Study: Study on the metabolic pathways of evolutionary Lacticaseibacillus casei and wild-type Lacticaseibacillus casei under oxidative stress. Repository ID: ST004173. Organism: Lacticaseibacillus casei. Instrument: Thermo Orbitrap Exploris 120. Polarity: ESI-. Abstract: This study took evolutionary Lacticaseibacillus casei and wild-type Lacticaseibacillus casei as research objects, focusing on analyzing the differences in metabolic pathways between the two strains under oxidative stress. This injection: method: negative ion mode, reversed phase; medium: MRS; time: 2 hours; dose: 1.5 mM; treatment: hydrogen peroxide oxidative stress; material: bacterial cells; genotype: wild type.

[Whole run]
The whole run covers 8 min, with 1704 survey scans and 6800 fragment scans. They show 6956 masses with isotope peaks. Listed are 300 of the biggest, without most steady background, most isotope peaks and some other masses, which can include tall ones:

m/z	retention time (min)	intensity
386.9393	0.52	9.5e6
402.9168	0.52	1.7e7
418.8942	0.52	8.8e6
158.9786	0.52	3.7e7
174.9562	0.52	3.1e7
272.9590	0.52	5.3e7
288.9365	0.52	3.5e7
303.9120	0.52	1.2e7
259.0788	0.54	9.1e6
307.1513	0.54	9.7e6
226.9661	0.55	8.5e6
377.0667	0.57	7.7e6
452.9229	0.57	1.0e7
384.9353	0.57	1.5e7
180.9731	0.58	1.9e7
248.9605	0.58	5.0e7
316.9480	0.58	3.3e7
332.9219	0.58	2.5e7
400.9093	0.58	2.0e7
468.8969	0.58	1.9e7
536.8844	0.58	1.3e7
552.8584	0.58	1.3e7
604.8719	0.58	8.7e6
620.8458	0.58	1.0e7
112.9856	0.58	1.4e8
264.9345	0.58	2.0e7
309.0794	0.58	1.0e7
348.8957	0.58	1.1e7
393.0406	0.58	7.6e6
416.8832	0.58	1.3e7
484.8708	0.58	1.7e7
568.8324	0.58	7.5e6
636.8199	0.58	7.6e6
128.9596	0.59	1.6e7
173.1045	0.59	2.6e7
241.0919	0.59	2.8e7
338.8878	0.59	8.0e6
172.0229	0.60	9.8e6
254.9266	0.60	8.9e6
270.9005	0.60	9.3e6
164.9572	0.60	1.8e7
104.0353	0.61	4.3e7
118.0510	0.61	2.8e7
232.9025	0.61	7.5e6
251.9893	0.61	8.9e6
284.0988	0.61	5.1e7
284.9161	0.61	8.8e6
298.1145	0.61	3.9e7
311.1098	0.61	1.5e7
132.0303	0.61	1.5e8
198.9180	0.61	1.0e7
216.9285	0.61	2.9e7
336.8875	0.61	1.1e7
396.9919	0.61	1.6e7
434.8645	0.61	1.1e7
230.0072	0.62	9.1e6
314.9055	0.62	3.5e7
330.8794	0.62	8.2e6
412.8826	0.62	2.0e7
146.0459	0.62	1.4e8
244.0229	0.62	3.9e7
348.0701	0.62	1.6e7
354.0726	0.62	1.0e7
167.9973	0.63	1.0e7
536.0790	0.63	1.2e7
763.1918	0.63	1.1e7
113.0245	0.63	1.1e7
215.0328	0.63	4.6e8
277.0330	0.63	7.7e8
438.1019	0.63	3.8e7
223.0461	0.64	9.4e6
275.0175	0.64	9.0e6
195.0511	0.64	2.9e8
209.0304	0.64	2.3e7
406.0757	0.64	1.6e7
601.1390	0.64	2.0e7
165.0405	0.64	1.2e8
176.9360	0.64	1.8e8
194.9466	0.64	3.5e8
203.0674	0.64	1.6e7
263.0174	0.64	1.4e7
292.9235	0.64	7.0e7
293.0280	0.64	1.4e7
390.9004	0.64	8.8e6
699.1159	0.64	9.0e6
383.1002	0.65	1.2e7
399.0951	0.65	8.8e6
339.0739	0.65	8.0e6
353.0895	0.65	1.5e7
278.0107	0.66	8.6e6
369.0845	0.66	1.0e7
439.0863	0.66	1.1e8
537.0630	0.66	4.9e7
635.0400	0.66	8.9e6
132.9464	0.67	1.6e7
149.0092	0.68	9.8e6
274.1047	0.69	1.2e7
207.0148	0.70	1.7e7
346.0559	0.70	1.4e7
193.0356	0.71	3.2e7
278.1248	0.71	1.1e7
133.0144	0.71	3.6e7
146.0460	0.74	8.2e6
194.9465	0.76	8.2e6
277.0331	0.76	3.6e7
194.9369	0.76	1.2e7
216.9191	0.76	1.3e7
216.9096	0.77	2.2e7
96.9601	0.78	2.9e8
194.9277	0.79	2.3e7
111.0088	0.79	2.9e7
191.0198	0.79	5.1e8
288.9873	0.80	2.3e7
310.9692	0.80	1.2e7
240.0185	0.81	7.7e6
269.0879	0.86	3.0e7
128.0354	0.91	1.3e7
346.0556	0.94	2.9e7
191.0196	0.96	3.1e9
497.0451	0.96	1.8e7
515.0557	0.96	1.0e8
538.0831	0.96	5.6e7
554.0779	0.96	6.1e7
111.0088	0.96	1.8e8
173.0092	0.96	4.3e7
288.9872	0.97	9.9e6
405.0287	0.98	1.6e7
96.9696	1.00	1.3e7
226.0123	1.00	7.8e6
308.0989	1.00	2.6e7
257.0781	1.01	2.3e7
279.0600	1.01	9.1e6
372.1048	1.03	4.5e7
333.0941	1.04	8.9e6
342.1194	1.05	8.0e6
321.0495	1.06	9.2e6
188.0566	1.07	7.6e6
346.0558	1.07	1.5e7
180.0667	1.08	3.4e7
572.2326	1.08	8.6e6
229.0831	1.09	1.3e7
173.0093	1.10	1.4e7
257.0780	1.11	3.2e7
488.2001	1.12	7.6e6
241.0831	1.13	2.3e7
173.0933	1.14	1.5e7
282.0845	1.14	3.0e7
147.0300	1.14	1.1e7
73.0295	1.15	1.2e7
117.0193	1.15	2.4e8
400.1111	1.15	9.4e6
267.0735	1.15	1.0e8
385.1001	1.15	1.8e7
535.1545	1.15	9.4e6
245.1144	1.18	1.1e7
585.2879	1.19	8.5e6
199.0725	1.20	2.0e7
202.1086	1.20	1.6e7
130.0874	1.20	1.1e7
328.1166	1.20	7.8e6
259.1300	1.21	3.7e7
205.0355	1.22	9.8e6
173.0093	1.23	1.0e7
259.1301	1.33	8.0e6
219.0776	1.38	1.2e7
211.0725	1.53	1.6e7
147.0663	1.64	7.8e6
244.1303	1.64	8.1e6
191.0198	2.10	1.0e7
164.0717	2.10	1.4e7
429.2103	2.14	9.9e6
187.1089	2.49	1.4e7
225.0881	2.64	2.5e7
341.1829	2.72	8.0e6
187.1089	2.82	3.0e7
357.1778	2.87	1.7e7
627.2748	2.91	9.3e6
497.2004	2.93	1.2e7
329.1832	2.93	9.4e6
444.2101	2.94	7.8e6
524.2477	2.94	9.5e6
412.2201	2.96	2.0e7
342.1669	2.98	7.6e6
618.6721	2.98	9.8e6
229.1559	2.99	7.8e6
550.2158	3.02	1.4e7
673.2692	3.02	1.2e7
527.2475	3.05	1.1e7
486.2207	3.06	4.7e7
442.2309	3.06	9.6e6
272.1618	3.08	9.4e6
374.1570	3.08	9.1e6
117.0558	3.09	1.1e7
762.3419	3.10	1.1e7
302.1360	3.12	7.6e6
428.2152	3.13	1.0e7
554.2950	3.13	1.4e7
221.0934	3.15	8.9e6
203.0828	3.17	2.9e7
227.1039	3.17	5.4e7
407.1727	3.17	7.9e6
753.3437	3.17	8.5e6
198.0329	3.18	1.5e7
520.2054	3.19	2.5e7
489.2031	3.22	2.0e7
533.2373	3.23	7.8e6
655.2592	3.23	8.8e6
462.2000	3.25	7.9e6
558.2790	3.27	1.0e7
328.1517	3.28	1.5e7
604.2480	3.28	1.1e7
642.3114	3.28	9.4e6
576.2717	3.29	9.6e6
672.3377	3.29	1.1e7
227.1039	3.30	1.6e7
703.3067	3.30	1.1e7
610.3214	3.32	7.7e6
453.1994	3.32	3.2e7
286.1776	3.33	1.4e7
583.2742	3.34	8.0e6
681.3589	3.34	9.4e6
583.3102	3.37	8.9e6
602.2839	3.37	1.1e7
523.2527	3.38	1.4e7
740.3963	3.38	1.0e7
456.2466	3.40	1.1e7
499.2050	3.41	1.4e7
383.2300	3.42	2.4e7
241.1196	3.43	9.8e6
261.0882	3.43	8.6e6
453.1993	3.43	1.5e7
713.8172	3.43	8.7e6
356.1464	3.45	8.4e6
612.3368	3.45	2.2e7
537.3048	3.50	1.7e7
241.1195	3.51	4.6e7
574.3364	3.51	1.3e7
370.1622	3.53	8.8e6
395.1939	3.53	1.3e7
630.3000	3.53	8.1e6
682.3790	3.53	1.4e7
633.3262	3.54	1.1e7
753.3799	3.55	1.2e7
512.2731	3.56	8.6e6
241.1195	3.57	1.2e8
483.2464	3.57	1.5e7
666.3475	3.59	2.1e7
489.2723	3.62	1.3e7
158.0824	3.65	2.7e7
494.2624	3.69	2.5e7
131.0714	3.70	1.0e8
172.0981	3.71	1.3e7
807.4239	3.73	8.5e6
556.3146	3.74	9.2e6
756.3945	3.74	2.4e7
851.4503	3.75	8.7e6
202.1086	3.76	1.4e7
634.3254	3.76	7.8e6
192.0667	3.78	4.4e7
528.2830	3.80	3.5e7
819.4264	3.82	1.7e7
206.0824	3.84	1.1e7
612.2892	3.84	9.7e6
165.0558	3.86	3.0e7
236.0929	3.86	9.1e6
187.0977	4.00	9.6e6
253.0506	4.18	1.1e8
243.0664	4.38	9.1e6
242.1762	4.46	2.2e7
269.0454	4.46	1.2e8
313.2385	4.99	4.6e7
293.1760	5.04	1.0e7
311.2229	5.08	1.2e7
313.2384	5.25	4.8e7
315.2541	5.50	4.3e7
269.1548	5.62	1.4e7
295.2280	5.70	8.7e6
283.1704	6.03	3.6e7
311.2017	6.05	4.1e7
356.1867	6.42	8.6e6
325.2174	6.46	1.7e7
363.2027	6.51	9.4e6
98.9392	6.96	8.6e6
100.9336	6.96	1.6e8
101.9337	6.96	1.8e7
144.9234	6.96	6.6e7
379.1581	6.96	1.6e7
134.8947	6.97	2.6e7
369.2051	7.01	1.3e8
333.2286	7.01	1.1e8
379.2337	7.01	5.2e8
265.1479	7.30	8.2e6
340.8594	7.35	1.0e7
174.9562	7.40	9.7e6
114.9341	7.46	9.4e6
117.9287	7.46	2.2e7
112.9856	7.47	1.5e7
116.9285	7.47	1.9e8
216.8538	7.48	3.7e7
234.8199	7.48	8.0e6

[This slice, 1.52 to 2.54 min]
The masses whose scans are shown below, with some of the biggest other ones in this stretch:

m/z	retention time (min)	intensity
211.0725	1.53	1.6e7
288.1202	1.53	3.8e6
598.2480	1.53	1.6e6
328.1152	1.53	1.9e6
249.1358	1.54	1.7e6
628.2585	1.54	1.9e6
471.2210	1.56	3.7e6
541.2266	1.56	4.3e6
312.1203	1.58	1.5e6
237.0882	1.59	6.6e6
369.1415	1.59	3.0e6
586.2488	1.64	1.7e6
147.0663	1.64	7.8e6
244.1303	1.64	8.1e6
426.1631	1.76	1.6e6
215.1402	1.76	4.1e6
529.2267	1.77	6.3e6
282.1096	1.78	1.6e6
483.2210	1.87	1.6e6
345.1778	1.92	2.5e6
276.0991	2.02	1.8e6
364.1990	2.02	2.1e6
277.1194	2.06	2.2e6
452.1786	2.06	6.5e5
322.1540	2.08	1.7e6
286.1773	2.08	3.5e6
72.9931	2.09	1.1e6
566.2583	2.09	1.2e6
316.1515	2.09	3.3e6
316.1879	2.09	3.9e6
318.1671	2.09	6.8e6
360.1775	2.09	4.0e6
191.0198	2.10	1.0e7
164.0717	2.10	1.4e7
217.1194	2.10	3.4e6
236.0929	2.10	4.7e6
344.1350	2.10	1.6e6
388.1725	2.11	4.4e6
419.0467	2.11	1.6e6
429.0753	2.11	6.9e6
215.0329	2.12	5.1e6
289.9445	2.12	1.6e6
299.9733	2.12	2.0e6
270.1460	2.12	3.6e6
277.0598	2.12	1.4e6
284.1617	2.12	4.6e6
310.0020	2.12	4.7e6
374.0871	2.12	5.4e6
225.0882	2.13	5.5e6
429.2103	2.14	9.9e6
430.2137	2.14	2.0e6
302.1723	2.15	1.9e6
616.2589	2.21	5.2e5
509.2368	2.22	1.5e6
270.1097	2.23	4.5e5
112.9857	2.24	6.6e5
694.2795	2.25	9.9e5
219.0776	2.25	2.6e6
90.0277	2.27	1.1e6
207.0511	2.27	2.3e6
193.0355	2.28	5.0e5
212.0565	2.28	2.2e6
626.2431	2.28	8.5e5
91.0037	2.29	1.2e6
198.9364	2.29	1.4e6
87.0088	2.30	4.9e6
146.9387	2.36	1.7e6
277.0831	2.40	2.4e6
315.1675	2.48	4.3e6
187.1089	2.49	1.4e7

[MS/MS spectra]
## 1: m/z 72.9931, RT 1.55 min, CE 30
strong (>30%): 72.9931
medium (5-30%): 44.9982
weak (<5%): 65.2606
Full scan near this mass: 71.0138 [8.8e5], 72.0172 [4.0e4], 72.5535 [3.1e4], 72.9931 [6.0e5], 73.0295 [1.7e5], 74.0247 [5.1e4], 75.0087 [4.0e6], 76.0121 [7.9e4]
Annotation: C2HO3-; most likely C2H2O3 as [M-H]-. No structure assigned. A better scan would help confirm this. Estimated probability 0.71.
Annotated peaks: 44.9982 = CHO2- (loss of CO); 72.9931 = precursor
Chance of each structure for C2H2O3 [M-H]-: 0.38 glyoxylate, O=CC(=O)O; 0.04 3-hydroxyoxiran-2-one, O=C1OC1O; 0.04 2,4-dioxabicyclo[1.1.0]butan-1-ol, OC12OC1O2; 0.54 none of these

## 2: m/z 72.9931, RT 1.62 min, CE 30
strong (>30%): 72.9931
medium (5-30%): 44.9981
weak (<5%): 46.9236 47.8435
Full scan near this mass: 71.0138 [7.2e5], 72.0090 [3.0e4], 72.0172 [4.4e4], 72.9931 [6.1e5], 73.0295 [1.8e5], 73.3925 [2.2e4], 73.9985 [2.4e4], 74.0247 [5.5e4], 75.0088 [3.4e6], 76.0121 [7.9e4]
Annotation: Ion formula C2HO3-; adduct and structure open. May be an in-source fragment. Estimated probability 0.99.
Annotated peaks: 44.9981 = CHO2- (loss of CO); 72.9931 = precursor

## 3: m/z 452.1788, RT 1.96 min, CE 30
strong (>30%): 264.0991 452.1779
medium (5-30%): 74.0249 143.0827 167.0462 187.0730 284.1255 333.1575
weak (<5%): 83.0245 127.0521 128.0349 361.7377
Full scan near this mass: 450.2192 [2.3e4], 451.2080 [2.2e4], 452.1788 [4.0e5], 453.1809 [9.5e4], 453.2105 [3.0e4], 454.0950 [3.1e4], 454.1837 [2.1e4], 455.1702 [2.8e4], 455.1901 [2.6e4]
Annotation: Ion formula C19H26N5O8-; adduct and structure open. Estimated probability 0.99. Class: Polypeptides.
Annotated peaks: 74.0249 = C2H4NO2-; 83.0245 = C3H3N2O-; 127.0521 = C5H7N2O2-; 128.0349 = C5H6NO3-; 143.0827 = C6H11N2O2-; 167.0462 = C7H7N2O3-; 187.0730 = C7H11N2O4-; 264.0991 = C12H14N3O4-; 284.1255 = C12H18N3O5-; 333.1575 = C16H21N4O4-; 452.1779 = precursor

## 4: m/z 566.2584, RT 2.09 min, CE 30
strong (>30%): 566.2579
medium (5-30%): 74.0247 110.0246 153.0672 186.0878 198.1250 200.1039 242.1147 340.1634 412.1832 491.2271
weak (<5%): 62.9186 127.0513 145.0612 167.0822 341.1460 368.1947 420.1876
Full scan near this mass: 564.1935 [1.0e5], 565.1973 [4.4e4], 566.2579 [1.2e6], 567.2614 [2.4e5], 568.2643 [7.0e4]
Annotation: C24H36N7O9-; most likely C24H37N7O9 as [M-H]-. No structure assigned. Estimated probability 0.82. Class: Polypeptides.
Annotated peaks: 74.0247 = C2H4NO2-; 110.0246 = C5H4NO2-; 127.0513 = C5H7N2O2-; 145.0612 = C5H9N2O3-; 153.0672 = C7H9N2O2-; 167.0822 = C8H11N2O2-; 186.0878 = C7H12N3O3-; 198.1250 = C9H16N3O2-; 200.1039 = C8H14N3O3-; 242.1147 = C10H16N3O4-; 340.1634 = C14H22N5O5-; 341.1460 = C14H21N4O6-; 368.1947 = C16H26N5O5-; 412.1832 = C17H26N5O7-; 491.2271 = C22H31N6O7- (loss of C2H5NO2); 566.2579 = precursor
Chance of each structure for C24H37N7O9 [M-H]-: 0.10 CC(NC(=O)C1CCCN1C(=O)CNC(=O)C1CC(O)CN1C(=O)CNC(=O)C1CCCN1)C(=O)NCC(=O)O (in silico); 0.90 none of these

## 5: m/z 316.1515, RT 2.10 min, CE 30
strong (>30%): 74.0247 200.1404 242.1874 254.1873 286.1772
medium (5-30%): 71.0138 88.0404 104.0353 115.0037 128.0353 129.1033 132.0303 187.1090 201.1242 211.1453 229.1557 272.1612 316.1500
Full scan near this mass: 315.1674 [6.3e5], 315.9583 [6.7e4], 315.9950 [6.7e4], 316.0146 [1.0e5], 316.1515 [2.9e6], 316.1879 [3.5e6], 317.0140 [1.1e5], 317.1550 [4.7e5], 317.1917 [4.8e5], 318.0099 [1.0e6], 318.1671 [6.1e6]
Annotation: Ion formula C13H22N3O6-; adduct and structure open. Estimated probability 0.97. The spectrum may be mixed.
Annotated peaks: 71.0138 = C3H3O2-; 74.0247 = C2H4NO2-; 88.0404 = C3H6NO2-; 104.0353 = C3H6NO3-; 115.0037 = C4H3O4-; 128.0353 = C5H6NO3-; 129.1033 = C6H13N2O-; 132.0303 = C4H6NO4-; 187.1090 = C8H15N2O3-; 200.1404 = C9H18N3O2-; 201.1242 = C9H17N2O3-; 211.1453 = C11H19N2O2-; 229.1557 = C11H21N2O3- (loss of C2HNO3); 272.1612 = C12H22N3O4- (loss of CO2); 316.1500 = precursor

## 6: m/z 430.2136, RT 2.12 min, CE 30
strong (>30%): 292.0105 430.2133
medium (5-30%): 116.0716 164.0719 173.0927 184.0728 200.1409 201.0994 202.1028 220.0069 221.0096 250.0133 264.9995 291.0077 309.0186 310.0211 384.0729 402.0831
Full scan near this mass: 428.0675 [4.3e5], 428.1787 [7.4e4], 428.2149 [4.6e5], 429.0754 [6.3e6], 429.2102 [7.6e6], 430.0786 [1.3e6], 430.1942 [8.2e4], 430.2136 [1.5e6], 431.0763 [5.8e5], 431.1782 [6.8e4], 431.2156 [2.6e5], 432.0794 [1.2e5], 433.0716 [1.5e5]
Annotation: Tentative composition C17H29N6O7-. What was isolated is the M+1 isotope of that ion.

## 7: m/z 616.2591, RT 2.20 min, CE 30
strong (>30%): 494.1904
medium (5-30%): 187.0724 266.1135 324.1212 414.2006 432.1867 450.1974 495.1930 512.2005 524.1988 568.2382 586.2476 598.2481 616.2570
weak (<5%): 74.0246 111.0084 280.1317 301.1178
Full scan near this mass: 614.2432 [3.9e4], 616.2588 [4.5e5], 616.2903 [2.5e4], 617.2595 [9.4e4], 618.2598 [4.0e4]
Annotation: Precursor loses H2O to 598.2481, CH2O to 586.2476.

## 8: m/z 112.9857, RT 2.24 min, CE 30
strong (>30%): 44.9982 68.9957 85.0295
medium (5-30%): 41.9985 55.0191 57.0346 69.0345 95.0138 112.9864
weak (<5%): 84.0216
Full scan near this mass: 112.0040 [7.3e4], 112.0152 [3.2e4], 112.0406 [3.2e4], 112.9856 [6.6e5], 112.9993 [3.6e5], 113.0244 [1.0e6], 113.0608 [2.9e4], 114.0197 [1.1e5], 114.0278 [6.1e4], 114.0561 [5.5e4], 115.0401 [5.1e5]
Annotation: Ion formula C2F3O2-; adduct and structure open. Much of the strong signal is not assigned to this ion. The spectrum may be mixed.

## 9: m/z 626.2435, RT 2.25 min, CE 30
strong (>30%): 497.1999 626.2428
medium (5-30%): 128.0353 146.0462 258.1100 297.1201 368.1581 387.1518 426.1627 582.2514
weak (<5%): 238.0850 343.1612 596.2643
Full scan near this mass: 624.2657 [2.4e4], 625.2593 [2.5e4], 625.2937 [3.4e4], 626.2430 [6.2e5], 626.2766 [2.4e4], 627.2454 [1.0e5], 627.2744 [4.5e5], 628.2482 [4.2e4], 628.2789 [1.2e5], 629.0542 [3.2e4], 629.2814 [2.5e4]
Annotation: C25H36N7O12-; most likely C25H37N7O12 as [M-H]-. No structure assigned. Estimated probability 0.74.
Annotated peaks: 128.0353 = C5H6NO3-; 146.0462 = C5H8NO4-; 238.0850 = C11H8N7-; 343.1612 = C13H27O10-; 368.1581 = C15H22N5O6-; 497.1999 = C20H29N6O9-; 582.2514 = C24H36N7O10- (loss of CO2); 626.2428 = precursor

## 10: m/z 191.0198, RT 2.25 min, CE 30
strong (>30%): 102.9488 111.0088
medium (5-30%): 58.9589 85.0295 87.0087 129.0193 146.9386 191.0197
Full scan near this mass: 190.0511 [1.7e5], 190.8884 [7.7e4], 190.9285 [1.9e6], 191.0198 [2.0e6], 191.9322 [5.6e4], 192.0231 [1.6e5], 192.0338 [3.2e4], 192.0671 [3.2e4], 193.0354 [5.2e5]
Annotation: Likely Citric acid, O=C(O)CC(O)(CC(=O)O)C(=O)O (C6H8O7, [M-H]-). Much of the strong signal is not assigned to this ion. The spectrum may be mixed.

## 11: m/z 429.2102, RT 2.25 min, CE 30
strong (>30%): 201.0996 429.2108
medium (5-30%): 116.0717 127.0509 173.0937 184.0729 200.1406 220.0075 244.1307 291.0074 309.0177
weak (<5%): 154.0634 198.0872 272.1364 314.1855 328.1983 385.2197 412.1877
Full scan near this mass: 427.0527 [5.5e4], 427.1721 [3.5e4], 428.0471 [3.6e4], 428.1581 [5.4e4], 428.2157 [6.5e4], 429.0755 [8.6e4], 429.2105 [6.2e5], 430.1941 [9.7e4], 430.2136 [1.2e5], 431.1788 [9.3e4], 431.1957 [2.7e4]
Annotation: C17H29N6O7-; most likely C17H30N6O7 as [M-H]-. No structure assigned. A better scan would help confirm this. Estimated probability 0.90.
Annotated peaks: 116.0717 = C5H10NO2-; 127.0509 = C5H7N2O2-; 154.0634 = C8H10O3-•; 173.0937 = C7H13N2O3-; 184.0729 = C7H10N3O3-; 200.1406 = C9H18N3O2-; 201.0996 = C7H13N4O3-; 244.1307 = C10H18N3O4-; 272.1364 = C10H18N5O4-; 328.1983 = C14H26N5O4-; 385.2197 = C16H29N6O5- (loss of CO2); 429.2108 = precursor

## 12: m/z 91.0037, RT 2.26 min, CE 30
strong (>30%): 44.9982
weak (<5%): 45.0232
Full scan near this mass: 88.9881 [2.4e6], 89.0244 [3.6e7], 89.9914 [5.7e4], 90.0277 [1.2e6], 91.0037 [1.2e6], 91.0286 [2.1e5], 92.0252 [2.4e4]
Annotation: Ion formula C2H3O4-; adduct and structure open. A better scan would help confirm this. Estimated probability 0.95.
Annotated peaks: 44.9982 = CHO2- (loss of CH2O2)

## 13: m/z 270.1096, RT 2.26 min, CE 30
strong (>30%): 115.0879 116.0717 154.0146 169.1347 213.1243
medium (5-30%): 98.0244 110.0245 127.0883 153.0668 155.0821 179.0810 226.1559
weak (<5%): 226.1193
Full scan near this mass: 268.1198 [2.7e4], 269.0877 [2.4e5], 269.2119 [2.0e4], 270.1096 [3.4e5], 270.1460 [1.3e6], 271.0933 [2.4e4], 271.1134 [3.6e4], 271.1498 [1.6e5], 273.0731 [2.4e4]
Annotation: Tentative composition C11H16N3O5-. Estimated probability 0.51. The spectrum may be mixed.
Annotated peaks: 98.0244 = C4H4NO2-; 110.0245 = C5H4NO2-; 115.0879 = C5H11N2O-; 116.0717 = C5H10NO2-; 127.0883 = C6H11N2O-; 153.0668 = C7H9N2O2-; 154.0146 = C6H4NO4-; 155.0821 = C7H11N2O2-; 226.1193 = C10H16N3O3- (loss of CO2)

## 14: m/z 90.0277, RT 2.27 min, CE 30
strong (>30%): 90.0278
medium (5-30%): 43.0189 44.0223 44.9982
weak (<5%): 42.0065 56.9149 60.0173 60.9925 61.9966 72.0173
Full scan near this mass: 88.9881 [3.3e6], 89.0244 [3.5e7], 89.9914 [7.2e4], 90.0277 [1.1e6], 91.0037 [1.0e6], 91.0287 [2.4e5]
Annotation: Ion formula C3H5O3-; adduct and structure open. What was isolated is the M+1 isotope of that ion. Estimated probability 0.98.

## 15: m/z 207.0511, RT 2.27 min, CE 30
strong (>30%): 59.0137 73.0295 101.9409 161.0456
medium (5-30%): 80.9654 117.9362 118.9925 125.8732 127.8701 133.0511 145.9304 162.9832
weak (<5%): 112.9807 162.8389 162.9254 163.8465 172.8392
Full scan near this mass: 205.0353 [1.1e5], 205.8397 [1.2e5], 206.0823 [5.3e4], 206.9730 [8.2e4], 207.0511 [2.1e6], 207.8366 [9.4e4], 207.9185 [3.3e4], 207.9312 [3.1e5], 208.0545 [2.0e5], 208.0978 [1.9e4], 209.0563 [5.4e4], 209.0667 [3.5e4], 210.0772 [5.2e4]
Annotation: Ion formula C7H11O7-; adduct and structure open. A better scan would help confirm this. Estimated probability 0.96.
Annotated peaks: 59.0137 = C2H3O2-; 73.0295 = C3H5O2-; 133.0511 = C5H9O4- (loss of C2H2O3); 161.0456 = C6H9O5- (loss of CH2O2)

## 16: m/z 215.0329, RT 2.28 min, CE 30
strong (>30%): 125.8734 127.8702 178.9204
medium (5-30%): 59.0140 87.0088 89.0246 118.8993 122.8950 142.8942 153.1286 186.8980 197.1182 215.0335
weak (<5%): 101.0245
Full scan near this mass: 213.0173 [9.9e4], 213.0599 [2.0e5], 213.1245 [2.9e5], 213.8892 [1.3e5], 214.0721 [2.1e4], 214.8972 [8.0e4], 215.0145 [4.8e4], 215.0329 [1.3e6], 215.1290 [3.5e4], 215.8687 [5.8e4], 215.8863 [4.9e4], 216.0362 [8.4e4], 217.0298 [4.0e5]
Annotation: Likely inorganic or metal-containing ion. Estimated probability 0.80.

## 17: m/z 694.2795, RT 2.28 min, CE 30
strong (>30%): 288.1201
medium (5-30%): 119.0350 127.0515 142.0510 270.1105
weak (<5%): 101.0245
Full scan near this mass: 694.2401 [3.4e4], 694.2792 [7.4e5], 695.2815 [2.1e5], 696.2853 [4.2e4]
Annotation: C27H44N5O16-; most likely C27H45N5O16 as [M-H]-. No structure assigned. Estimated probability 0.99.
Annotated peaks: 101.0245 = C4H5O3-; 119.0350 = C4H7O4-; 127.0515 = C5H7N2O2-; 142.0510 = C6H8NO3-; 270.1105 = C11H16N3O5-; 288.1201 = C11H18N3O6-
Chance of each structure for C27H45N5O16 [M-H]-: 0.19 (NAG)(NAM)-Aq, CC(=O)NC1C(OC2C(CO)OC(O)C(NC(C)=O)C2OC(C)C(=O)NC(C)C(=O)NC(CCC(=O)O)C(N)=O)OC(CO)C(O)C1O; 0.08 glucosaminylmuramyl dipeptide, CC(=O)NC(C=O)C(OC(C)C(=O)NC(C)C(=O)NC(CCC(=O)O)C(N)=O)C(OC1OC(CO)C(O)C(O)C1NC(C)=O)C(O)CO; 0.73 none of these

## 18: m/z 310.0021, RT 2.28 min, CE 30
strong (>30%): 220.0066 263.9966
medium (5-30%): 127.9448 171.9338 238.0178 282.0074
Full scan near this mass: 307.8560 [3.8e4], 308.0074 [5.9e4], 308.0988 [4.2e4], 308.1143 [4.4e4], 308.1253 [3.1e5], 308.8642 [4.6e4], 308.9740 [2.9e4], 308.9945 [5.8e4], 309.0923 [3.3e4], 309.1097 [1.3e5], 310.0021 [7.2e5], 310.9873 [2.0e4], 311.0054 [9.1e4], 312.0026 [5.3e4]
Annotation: Precursor loses CO to 282.0074, CH2O2 to 263.9966.

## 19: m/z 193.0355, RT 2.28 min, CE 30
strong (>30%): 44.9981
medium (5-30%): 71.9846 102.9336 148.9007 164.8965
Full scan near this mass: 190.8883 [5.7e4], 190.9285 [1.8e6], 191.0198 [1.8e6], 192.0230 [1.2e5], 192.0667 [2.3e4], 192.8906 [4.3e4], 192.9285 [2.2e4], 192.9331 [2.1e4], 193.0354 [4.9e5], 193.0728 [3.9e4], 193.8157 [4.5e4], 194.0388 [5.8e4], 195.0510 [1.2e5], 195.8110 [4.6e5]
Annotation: Tentative composition C6H9O7-. Estimated probability 0.77.
Annotated peaks: 44.9981 = CHO2-

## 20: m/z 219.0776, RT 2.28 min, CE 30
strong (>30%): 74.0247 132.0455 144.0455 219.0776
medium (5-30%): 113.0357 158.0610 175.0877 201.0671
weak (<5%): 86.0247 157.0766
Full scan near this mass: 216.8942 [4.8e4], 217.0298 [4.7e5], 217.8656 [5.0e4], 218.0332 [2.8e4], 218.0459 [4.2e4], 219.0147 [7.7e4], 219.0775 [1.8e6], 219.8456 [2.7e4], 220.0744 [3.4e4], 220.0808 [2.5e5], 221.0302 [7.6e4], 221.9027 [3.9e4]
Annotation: Tentatively Oxindolylalanine, NC(CC1C(=O)Nc2ccccc21)C(=O)O (C11H12N2O3, [M-H]-). Estimated probability 0.60. Class: Indoles and derivatives.
Annotated peaks: 74.0247 = C2H4NO2-; 86.0247 = C3H4NO2-; 113.0357 = C4H5N2O2-; 132.0455 = C8H6NO- (loss of C3H5NO2); 144.0455 = C9H6NO- (loss of C2H5NO2); 157.0766 = C10H9N2- (loss of CH2O3); 158.0610 = C10H8NO- (loss of CH3NO2); 175.0877 = C10H11N2O- (loss of CO2); 201.0671 = C11H9N2O2- (loss of H2O); 219.0776 = precursor
Chance of each structure for C11H12N2O3 [M-H]-: 0.60 Oxindolylalanine, NC(CC1C(=O)Nc2ccccc21)C(=O)O; 0.04 2-amino-3-(3-hydroxyindol-3-yl)propanoic acid, NC(CC1(O)C=Nc2ccccc21)C(=O)O; 0.03 O=C(O)C1CC2c3ccccc3NOC2N1; 0.33 none of these

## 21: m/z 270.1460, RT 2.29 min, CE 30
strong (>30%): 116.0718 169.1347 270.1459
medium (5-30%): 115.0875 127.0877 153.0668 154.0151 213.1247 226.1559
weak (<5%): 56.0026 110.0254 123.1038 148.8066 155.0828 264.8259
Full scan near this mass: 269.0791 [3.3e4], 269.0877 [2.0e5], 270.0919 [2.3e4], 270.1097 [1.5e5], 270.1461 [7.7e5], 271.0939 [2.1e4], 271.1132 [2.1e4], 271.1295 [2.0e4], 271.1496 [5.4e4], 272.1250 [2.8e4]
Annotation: Tentatively Gly-Pro-Val, CC(C)C(NC(=O)C1CCCN1C(=O)CN)C(=O)O or a related isomer (C12H21N3O4, [M-H]-). Estimated probability 0.52. Class: Polypeptides.
Annotated peaks: 110.0254 = C5H4NO2-; 115.0875 = C5H11N2O-; 116.0718 = C5H10NO2-; 127.0877 = C6H11N2O-; 153.0668 = C7H9N2O2-; 154.0151 = C6H4NO4-; 155.0828 = C7H11N2O2-; 169.1347 = C9H17N2O-; 213.1247 = C10H17N2O3- (loss of C2H3NO); 226.1559 = C11H20N3O2- (loss of CO2); 270.1459 = precursor

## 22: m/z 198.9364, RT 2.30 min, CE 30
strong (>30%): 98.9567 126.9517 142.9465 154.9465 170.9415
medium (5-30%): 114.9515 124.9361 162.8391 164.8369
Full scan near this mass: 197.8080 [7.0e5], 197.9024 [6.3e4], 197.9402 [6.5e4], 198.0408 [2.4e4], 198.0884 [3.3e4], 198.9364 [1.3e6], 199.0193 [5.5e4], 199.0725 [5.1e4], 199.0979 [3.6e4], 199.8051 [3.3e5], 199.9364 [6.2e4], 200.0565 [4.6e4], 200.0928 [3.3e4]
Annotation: Likely inorganic or metal-containing ion. Estimated probability 0.80.

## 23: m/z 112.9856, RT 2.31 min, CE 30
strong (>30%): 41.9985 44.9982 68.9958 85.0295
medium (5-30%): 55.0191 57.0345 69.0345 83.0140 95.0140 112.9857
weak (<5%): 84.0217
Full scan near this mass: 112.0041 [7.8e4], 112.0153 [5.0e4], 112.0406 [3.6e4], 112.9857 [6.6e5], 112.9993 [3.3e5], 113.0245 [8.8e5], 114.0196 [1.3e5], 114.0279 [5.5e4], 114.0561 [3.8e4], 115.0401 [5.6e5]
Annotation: Ion formula C2F3O2-; adduct and structure open. Much of the strong signal is not assigned to this ion. The spectrum may be mixed.

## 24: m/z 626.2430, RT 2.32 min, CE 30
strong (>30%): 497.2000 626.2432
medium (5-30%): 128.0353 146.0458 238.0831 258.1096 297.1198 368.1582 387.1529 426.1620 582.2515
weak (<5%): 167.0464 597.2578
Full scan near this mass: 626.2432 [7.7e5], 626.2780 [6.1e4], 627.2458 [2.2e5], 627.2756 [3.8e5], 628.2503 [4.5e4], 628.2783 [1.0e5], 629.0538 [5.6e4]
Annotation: C25H36N7O12-; most likely C25H37N7O12 as [M-H]-. No structure assigned. Estimated probability 0.74.
Annotated peaks: 128.0353 = C5H6NO3-; 146.0458 = C5H8NO4-; 167.0464 = C7H7N2O3-; 238.0831 = C10H12N3O4-; 258.1096 = C10H16N3O5-; 368.1582 = C15H22N5O6-; 387.1529 = C15H23N4O8-; 497.2000 = C20H29N6O9-; 582.2515 = C24H36N7O10- (loss of CO2); 626.2432 = precursor

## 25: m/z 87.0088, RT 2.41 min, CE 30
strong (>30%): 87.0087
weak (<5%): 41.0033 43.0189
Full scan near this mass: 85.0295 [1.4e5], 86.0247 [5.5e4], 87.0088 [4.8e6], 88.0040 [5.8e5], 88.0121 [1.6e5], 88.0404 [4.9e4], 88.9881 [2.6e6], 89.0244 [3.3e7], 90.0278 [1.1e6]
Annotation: Ion formula C3H3O3-; adduct and structure open. Estimated probability 1.00.
Annotated peaks: 41.0033 = C2HO- (loss of CH2O2); 43.0189 = C2H3O- (loss of CO2); 87.0087 = precursor

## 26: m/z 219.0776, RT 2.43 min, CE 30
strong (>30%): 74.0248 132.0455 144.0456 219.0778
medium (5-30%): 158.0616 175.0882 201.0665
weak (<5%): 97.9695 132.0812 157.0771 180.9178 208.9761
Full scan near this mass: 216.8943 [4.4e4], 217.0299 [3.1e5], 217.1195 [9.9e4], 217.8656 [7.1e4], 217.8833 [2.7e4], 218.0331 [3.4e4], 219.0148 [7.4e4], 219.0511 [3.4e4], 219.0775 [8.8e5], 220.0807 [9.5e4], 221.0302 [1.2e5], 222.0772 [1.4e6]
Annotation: Ion formula C11H11N2O3-; adduct and structure open. Estimated probability 1.00. Class: Indoles and derivatives.
Annotated peaks: 74.0248 = C2H4NO2-; 132.0455 = C8H6NO- (loss of C3H5NO2); 132.0812 = C9H10N- (loss of C2HNO3); 144.0456 = C9H6NO- (loss of C2H5NO2); 157.0771 = C10H9N2- (loss of CH2O3); 158.0616 = C10H8NO- (loss of CH3NO2); 175.0882 = C10H11N2O- (loss of CO2); 201.0665 = C11H9N2O2- (loss of H2O); 219.0778 = precursor

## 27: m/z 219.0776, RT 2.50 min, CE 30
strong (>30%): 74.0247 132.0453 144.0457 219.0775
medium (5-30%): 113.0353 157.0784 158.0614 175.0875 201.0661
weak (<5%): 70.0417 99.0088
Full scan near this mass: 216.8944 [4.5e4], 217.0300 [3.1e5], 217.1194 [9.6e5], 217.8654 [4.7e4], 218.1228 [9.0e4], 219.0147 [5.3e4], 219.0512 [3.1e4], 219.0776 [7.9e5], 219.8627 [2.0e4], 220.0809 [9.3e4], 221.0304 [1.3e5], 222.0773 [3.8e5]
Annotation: Ion formula C11H11N2O3-; adduct and structure open. Estimated probability 1.00.
Annotated peaks: 74.0247 = C2H4NO2-; 99.0088 = C4H3O3-; 113.0353 = C4H5N2O2-; 132.0453 = C8H6NO- (loss of C3H5NO2); 144.0457 = C9H6NO- (loss of C2H5NO2); 158.0614 = C10H8NO- (loss of CH3NO2); 175.0875 = C10H11N2O- (loss of CO2); 201.0661 = C11H9N2O2- (loss of H2O); 219.0775 = precursor

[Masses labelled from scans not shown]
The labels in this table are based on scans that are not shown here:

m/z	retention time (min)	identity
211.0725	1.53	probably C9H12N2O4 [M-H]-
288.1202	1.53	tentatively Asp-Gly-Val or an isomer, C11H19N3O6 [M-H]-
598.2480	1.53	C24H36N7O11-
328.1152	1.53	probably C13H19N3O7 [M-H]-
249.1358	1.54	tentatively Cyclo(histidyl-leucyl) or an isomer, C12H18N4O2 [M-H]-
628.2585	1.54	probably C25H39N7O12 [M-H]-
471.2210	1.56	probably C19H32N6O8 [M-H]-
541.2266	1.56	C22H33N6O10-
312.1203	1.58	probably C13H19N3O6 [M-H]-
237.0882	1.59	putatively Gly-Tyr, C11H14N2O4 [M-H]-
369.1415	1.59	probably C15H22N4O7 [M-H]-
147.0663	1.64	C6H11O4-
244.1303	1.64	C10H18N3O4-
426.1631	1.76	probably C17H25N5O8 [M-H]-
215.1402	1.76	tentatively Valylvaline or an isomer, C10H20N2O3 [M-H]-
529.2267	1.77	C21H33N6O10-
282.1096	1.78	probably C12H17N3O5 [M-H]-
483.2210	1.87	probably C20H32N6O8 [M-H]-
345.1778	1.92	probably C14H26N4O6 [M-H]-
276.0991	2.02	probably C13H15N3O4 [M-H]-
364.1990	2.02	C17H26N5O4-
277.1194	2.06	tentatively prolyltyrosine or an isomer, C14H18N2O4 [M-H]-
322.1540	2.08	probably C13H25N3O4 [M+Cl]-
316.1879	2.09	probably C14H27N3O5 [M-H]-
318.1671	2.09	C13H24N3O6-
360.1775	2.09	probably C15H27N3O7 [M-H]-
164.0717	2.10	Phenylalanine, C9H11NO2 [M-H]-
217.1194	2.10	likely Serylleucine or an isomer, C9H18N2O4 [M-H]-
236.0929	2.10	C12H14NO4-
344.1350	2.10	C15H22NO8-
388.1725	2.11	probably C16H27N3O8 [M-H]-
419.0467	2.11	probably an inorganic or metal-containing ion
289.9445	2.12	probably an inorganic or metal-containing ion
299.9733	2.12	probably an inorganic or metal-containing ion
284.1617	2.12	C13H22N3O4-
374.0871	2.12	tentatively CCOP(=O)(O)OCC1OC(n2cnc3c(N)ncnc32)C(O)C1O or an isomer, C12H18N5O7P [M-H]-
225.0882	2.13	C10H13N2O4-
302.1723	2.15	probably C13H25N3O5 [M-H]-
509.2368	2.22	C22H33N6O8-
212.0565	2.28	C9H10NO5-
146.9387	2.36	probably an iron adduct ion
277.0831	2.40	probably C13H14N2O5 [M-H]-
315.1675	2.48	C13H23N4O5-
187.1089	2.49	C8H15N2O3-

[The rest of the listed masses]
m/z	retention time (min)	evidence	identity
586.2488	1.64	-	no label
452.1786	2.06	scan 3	C19H26N5O8-
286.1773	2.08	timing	probably [M-H]- of the molecule that gives 322.1540 (C13H25N3O4)
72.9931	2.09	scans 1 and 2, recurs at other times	probably C2H2O3 [M-H]- (perhaps background, or a peak's tail)
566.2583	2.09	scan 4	probably C24H37N7O9 [M-H]-
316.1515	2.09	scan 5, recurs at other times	C13H22N3O6- (the spectrum may be mixed) (perhaps background, or a peak's tail)
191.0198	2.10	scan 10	likely Citric acid, C6H8O7 [M-H]- (the spectrum may be mixed)
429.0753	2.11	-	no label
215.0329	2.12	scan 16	probably an inorganic or metal-containing ion
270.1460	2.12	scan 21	tentatively Gly-Pro-Val or an isomer, C12H21N3O4 [M-H]-
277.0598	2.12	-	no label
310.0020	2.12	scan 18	no label
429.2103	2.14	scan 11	probably C17H30N6O7 [M-H]-
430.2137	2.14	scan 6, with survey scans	probably an isotope peak of 429.2103
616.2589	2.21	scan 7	no label
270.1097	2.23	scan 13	tentatively C11H16N3O5- (the spectrum may be mixed)
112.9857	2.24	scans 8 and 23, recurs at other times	probably C2F3O2- (the spectrum may be mixed) (perhaps background, or a peak's tail)
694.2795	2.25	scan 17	probably C27H45N5O16 [M-H]-
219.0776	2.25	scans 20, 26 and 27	tentatively Oxindolylalanine, C11H12N2O3 [M-H]-
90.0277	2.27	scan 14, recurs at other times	perhaps an isotope peak of C3H5O3- (perhaps background, or a peak's tail)
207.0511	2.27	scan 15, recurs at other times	probably C7H11O7- (perhaps background, or a peak's tail)
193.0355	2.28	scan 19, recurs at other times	tentatively C6H9O7- (perhaps background, or a peak's tail)
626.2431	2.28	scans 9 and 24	probably C25H37N7O12 [M-H]-
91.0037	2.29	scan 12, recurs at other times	probably C2H3O4- (perhaps background, or a peak's tail)
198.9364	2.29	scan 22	probably an inorganic or metal-containing ion
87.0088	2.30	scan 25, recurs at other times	C3H3O3- (perhaps background, or a peak's tail)

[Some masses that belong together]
- At 2.08 min, 2 masses probably come from one molecule, C13H25N3O4: 322.1540 [M+Cl]- and 286.1773 [M-H]-.